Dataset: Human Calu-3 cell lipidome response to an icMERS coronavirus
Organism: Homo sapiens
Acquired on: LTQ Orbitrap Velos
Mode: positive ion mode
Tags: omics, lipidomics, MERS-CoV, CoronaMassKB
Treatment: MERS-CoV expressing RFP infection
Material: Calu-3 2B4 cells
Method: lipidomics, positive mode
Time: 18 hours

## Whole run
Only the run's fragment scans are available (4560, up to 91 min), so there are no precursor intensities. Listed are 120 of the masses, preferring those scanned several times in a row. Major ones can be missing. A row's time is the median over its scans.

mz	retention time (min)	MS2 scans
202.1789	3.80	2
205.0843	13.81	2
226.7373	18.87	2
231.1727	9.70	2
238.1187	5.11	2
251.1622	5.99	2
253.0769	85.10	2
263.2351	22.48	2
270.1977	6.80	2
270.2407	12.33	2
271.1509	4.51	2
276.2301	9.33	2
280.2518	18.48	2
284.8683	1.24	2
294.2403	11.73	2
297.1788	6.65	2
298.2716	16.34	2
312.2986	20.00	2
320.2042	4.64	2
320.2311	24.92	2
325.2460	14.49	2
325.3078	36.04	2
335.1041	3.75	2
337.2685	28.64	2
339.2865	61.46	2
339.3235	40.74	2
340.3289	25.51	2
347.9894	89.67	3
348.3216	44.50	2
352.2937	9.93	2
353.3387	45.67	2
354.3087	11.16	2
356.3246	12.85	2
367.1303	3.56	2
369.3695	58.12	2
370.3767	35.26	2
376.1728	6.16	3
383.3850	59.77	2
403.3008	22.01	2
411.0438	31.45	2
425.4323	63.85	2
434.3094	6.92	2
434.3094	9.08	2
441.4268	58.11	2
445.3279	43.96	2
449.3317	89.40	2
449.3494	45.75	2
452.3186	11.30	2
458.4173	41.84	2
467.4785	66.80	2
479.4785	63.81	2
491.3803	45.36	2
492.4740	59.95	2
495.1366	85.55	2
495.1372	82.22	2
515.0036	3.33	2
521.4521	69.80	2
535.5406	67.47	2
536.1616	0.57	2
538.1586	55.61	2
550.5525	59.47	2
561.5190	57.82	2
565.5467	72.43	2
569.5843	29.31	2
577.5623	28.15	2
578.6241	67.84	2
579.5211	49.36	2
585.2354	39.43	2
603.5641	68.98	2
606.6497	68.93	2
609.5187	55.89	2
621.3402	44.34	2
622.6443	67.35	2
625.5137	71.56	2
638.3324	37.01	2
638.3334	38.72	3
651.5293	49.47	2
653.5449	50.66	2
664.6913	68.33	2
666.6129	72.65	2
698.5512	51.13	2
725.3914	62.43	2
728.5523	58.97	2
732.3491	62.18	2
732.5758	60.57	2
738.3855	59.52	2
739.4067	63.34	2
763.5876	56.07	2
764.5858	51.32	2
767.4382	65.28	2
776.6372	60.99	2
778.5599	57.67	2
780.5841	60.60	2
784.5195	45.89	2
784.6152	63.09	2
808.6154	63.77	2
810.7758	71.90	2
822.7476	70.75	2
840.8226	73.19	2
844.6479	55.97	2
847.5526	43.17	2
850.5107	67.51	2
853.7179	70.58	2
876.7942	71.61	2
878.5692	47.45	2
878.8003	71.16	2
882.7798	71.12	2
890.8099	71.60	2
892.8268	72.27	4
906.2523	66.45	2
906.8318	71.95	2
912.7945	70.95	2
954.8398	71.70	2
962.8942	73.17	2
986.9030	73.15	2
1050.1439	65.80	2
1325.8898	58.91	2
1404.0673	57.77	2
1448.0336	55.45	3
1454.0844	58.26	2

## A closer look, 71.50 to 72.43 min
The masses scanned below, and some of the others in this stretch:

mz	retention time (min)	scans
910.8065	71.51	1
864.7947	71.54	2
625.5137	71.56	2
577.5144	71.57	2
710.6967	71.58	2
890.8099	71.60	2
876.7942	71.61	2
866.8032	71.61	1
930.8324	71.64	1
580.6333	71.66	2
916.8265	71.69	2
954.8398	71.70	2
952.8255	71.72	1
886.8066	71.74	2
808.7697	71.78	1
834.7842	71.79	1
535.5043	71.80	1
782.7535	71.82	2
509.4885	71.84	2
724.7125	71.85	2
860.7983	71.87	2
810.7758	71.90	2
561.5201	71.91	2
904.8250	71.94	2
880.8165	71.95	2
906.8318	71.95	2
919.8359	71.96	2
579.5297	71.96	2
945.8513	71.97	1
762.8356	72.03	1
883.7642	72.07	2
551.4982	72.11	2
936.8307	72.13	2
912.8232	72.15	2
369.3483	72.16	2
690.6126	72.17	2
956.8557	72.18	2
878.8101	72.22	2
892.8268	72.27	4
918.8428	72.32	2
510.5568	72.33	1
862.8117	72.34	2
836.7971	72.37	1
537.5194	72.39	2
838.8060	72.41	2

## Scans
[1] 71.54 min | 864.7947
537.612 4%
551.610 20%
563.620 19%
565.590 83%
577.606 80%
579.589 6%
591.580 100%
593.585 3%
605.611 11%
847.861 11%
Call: Tentative composition C54H106NO6+. This scan alone may not settle the call.

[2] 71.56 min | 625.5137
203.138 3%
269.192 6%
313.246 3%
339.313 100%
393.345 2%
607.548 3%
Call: Ion formula C41H69O4+; adduct and structure open. This scan alone may not settle the call. Much of the strong signal is not assigned to this ion.

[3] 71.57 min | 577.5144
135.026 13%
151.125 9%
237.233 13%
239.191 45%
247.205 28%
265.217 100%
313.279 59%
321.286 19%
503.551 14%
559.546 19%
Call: Tentative composition C37H69O4+. This scan alone may not settle the call.

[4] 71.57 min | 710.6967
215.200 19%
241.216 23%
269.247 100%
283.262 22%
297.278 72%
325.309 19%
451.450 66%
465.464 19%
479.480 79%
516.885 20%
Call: Likely formula C45H88O4 ([M+NH4]+, ion C45H92NO4+). Confidence 0.75.
Assigned peaks: 479.480 C32H63O2+; 465.464 C31H61O2+; 451.450 C30H59O2+; 325.309 C21H41O2+; 297.278 C19H37O2+; 283.262 C18H35O2+; 269.247 C17H33O2+; 241.216 C15H29O2+; 215.200 C13H27O2+

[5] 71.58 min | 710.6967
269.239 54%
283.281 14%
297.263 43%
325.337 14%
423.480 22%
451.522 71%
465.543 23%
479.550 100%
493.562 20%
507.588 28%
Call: Tentative composition C45H92NO4+. This scan alone may not settle the call. Much of the strong signal is not assigned to this ion.

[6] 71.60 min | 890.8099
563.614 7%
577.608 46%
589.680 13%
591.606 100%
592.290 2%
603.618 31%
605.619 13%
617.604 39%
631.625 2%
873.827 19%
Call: Likely formula C56H104O6 ([M+NH4]+, ion C56H108NO6+).

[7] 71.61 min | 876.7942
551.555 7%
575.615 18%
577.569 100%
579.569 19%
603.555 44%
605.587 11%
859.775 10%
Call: Ion formula C55H106NO6+; adduct and structure open. This scan alone may not settle the call.

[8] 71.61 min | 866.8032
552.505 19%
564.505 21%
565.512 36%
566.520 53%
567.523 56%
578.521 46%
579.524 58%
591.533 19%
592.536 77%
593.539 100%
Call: Tentative composition C54H106NO6+. The selected precursor is its M+2 isotope peak.

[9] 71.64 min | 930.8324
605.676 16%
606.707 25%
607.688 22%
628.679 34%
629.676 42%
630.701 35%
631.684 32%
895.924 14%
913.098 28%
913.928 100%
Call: Tentative composition C59H110NO6+. The selected precursor is its M+2 isotope peak.

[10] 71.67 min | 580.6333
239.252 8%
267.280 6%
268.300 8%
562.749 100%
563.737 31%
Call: Reads as inorganic or metal-containing ion. Confidence 0.65.

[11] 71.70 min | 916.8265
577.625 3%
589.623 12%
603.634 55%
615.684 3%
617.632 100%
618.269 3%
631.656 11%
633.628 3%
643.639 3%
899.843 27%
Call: Tentative composition C58H110NO6+.

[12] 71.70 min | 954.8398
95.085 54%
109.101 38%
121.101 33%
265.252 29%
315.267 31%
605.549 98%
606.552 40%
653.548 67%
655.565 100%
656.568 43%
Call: Lipid: TG 58:5 (C61H108O6, [M+NH4]+).
Assigned peaks: 655.565 C43H75O4+; 653.548 C43H73O4+; 605.549 C39H73O4+; 315.267 C22H35O+; 265.252 C18H33O+; 121.101 C9H13+; 109.101 C8H13+; 95.085 C7H11+

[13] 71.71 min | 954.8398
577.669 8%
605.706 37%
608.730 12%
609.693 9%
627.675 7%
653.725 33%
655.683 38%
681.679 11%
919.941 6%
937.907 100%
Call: Tentative composition C61H112NO6+.

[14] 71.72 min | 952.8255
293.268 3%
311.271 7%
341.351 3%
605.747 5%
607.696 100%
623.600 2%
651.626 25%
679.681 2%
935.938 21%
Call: Tentative composition C61H110NO6+.

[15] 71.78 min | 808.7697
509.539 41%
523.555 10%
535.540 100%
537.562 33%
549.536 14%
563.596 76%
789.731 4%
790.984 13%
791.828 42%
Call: Tentative composition C51H102NO5+. This scan alone may not settle the call.

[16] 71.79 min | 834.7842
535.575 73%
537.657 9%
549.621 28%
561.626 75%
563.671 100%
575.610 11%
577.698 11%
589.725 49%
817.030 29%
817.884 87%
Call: Tentative composition C53H104NO5+.

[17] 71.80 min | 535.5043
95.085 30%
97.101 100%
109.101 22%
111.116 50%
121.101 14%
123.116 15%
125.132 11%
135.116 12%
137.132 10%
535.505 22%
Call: Tentative composition C35H67O3+. Confidence 0.58.
Assigned peaks: 535.505 C35H67O3+ precursor; 137.132 C10H17+; 135.116 C10H15+; 125.132 C9H17+; 123.116 C9H15+; 121.101 C9H13+; 111.116 C8H15+; 109.101 C8H13+; 97.101 C7H13+; 95.085 C7H11+

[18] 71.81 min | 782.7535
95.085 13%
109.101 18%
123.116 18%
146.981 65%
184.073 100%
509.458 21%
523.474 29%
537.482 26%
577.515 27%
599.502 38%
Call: Low-mass fragments fit 123.116 C9H15+, 109.101 C8H13+, 95.085 C7H11+.

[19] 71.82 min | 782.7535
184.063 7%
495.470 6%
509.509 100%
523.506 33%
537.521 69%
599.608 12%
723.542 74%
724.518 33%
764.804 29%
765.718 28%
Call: Tentative composition C49H100NO5+.

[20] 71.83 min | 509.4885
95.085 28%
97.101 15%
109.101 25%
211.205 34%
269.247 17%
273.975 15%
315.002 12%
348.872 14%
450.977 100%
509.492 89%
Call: Tentative composition C33H65O3+. This scan alone may not settle the call.

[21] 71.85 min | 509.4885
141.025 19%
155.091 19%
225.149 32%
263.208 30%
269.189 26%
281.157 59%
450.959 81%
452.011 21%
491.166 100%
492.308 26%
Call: Tentative composition C33H65O3+. This scan alone may not settle the call. Much of the strong signal is not assigned to this ion.

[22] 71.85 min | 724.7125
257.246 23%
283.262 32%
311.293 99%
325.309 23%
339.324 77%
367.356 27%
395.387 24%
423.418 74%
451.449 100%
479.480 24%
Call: [M+NH4]+ of C46H90O4; a weak lead is 2-hexadecanoyloxytetradecyl hexadecanoate, CCCCCCCCCCCCCCCC(=O)OCC(CCCCCCCCCCCC)OC(=O)CCCCCCCCCCCCCCC or something close to it. Confidence 0.51.
Assigned peaks: 479.480 C32H63O2+; 451.449 C30H59O2+; 423.418 C28H55O2+; 395.387 C26H51O2+; 367.356 C24H47O2+; 339.324 C22H43O2+; 325.309 C21H41O2+; 311.293 C20H39O2+; 283.262 C18H35O2+; 257.246 C16H33O2+

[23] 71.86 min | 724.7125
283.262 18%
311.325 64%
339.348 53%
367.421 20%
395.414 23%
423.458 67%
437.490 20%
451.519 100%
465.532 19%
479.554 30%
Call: Tentative composition C46H94NO4+. This scan alone may not settle the call.

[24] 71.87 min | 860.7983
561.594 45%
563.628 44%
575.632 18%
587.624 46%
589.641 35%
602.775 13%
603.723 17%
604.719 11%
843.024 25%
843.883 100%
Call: Tentative composition C55H106NO5+. This scan alone may not settle the call.

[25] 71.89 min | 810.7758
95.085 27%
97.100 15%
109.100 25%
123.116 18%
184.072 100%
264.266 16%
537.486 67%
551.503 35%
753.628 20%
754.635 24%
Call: Low-mass fragments fit 123.116 C9H15+, 109.100 C8H13+, 95.085 C7H11+.

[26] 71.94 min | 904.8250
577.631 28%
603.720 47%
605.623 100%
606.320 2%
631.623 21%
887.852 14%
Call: Tentative composition C57H110NO6+. Confidence 0.68.
Assigned peaks: 605.623 C41H81O2+

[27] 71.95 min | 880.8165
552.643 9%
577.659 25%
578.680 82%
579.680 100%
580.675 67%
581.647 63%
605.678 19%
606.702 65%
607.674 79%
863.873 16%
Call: Tentative composition C55H108NO6+. The selected precursor is its M+2 isotope peak.

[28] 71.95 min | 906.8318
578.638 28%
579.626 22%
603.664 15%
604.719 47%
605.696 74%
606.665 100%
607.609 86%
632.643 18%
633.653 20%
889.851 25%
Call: Tentative composition C57H110NO6+.

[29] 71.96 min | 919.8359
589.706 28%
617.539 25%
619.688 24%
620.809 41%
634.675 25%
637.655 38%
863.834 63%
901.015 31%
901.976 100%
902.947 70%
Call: Tentative composition C57H111N2O6+. Another ion of the same compound would help confirm this.

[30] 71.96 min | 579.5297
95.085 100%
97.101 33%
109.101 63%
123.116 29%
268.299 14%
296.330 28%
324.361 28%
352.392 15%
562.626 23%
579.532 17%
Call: Tentative composition C37H71O4+.
Assigned peaks: 579.532 C37H71O4+ precursor; 123.116 C9H15+; 109.101 C8H13+; 97.101 C7H13+; 95.085 C7H11+

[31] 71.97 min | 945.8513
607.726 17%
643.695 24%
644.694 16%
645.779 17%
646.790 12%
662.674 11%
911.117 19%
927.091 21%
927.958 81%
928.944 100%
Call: Tentative composition C59H113N2O6+. Another ion of the same compound would help confirm this.

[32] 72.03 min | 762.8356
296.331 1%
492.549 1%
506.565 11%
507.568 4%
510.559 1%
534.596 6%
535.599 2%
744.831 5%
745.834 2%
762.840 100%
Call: [M]+ of C52H108NO; a weak lead is hexadecyl-hydroxy-dioctadecylazanium, CCCCCCCCCCCCCCCCCC[N+](O)(CCCCCCCCCCCCCCCC)CCCCCCCCCCCCCCCCCC or something close to it. Confidence 0.69.
Assigned peaks: 762.840 C52H108NO+ precursor; 744.831 C52H106N+; 534.596 C37H76N+; 510.559 C34H72NO+; 506.565 C35H72N+; 492.549 C34H70N+; 296.331 C20H42N+

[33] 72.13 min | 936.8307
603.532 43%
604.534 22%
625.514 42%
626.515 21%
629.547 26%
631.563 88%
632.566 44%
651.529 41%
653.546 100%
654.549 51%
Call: Tentative composition C61H110NO5+.
Assigned peaks: 653.546 C43H73O4+; 631.563 C41H75O4+; 629.547 C41H73O4+; 603.532 C39H71O4+

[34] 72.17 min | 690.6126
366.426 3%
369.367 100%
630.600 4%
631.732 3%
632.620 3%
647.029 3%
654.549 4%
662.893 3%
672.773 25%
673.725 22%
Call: Tentative composition C47H80NO2+. This scan alone may not settle the call. Much of the strong signal is not assigned to this ion.

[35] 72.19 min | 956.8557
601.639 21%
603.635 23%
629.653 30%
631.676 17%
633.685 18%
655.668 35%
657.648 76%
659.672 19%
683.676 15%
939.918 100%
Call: Tentative composition C61H114NO6+.

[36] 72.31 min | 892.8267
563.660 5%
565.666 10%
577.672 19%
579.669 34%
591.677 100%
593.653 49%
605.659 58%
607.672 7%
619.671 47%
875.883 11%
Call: Tentative composition C56H110NO6+.
Assigned peaks: 619.671 C43H87O+; 607.672 C42H87O+; 605.659 C42H85O+; 591.677 C42H87+

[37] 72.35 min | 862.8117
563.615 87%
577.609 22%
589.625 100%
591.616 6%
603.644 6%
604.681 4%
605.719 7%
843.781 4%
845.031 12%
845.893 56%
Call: Tentative composition C55H108NO5+. This scan alone may not settle the call.

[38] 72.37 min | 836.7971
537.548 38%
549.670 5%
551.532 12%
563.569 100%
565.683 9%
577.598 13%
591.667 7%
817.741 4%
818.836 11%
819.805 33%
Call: Tentative composition C53H106NO5+. This scan alone may not settle the call.

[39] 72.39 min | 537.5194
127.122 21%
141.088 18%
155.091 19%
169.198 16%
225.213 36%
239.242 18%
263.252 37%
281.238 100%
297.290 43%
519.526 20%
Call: Low-mass fragments fit 127.122 C7H15N2+.

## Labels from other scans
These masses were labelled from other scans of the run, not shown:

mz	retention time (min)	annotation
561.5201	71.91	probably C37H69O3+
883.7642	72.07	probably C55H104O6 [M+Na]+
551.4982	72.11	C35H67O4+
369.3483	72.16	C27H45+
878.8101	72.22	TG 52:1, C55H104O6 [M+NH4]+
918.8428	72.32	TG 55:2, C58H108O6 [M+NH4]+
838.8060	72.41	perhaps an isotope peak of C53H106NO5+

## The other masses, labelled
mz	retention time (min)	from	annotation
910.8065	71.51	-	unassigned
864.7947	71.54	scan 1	tentatively C54H106NO6+
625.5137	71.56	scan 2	probably C41H69O4+ (the spectrum may be mixed)
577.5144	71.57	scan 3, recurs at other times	tentatively C37H69O4+ (perhaps background, or a peak's tail)
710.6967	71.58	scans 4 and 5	probably C45H88O4 [M+NH4]+
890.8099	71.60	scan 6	probably C56H104O6 [M+NH4]+
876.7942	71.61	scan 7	probably C55H106NO6+
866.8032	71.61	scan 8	perhaps an isotope peak of C54H106NO6+
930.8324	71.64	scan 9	perhaps an isotope peak of C59H110NO6+
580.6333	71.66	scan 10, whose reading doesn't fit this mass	unassigned
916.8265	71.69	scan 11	tentatively C58H110NO6+
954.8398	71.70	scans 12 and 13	TG 58:5, C61H108O6 [M+NH4]+
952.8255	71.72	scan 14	tentatively C61H110NO6+
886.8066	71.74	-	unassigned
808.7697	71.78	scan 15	tentatively C51H102NO5+
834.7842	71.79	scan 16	tentatively C53H104NO5+
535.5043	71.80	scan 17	tentatively C35H67O3+
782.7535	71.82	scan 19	tentatively C49H100NO5+
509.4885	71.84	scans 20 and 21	tentatively C33H65O3+
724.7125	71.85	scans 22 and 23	tentatively 2-hexadecanoyloxytetradecyl hexadecanoate or an isomer, C46H90O4 [M+NH4]+
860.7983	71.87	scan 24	tentatively C55H106NO5+
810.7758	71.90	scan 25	unassigned
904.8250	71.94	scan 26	tentatively C57H110NO6+
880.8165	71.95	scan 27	perhaps an isotope peak of C55H108NO6+
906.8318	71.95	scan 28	perhaps an isotope peak of C57H110NO6+
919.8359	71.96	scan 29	tentatively C57H111N2O6+
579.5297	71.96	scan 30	tentatively C37H71O4+
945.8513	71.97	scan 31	tentatively C59H113N2O6+
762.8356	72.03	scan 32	tentatively hexadecyl-hydroxy-dioctadecylazanium or an isomer, C52H108NO [M]+, usually a lab contaminant
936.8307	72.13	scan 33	tentatively C61H110NO5+
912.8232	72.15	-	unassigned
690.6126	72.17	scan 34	tentatively C47H80NO2+ (the spectrum may be mixed)
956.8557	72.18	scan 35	tentatively C61H114NO6+
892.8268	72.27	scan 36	tentatively C56H110NO6+
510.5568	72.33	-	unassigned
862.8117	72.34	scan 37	tentatively C55H108NO5+
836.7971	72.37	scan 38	tentatively C53H106NO5+
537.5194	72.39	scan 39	unassigned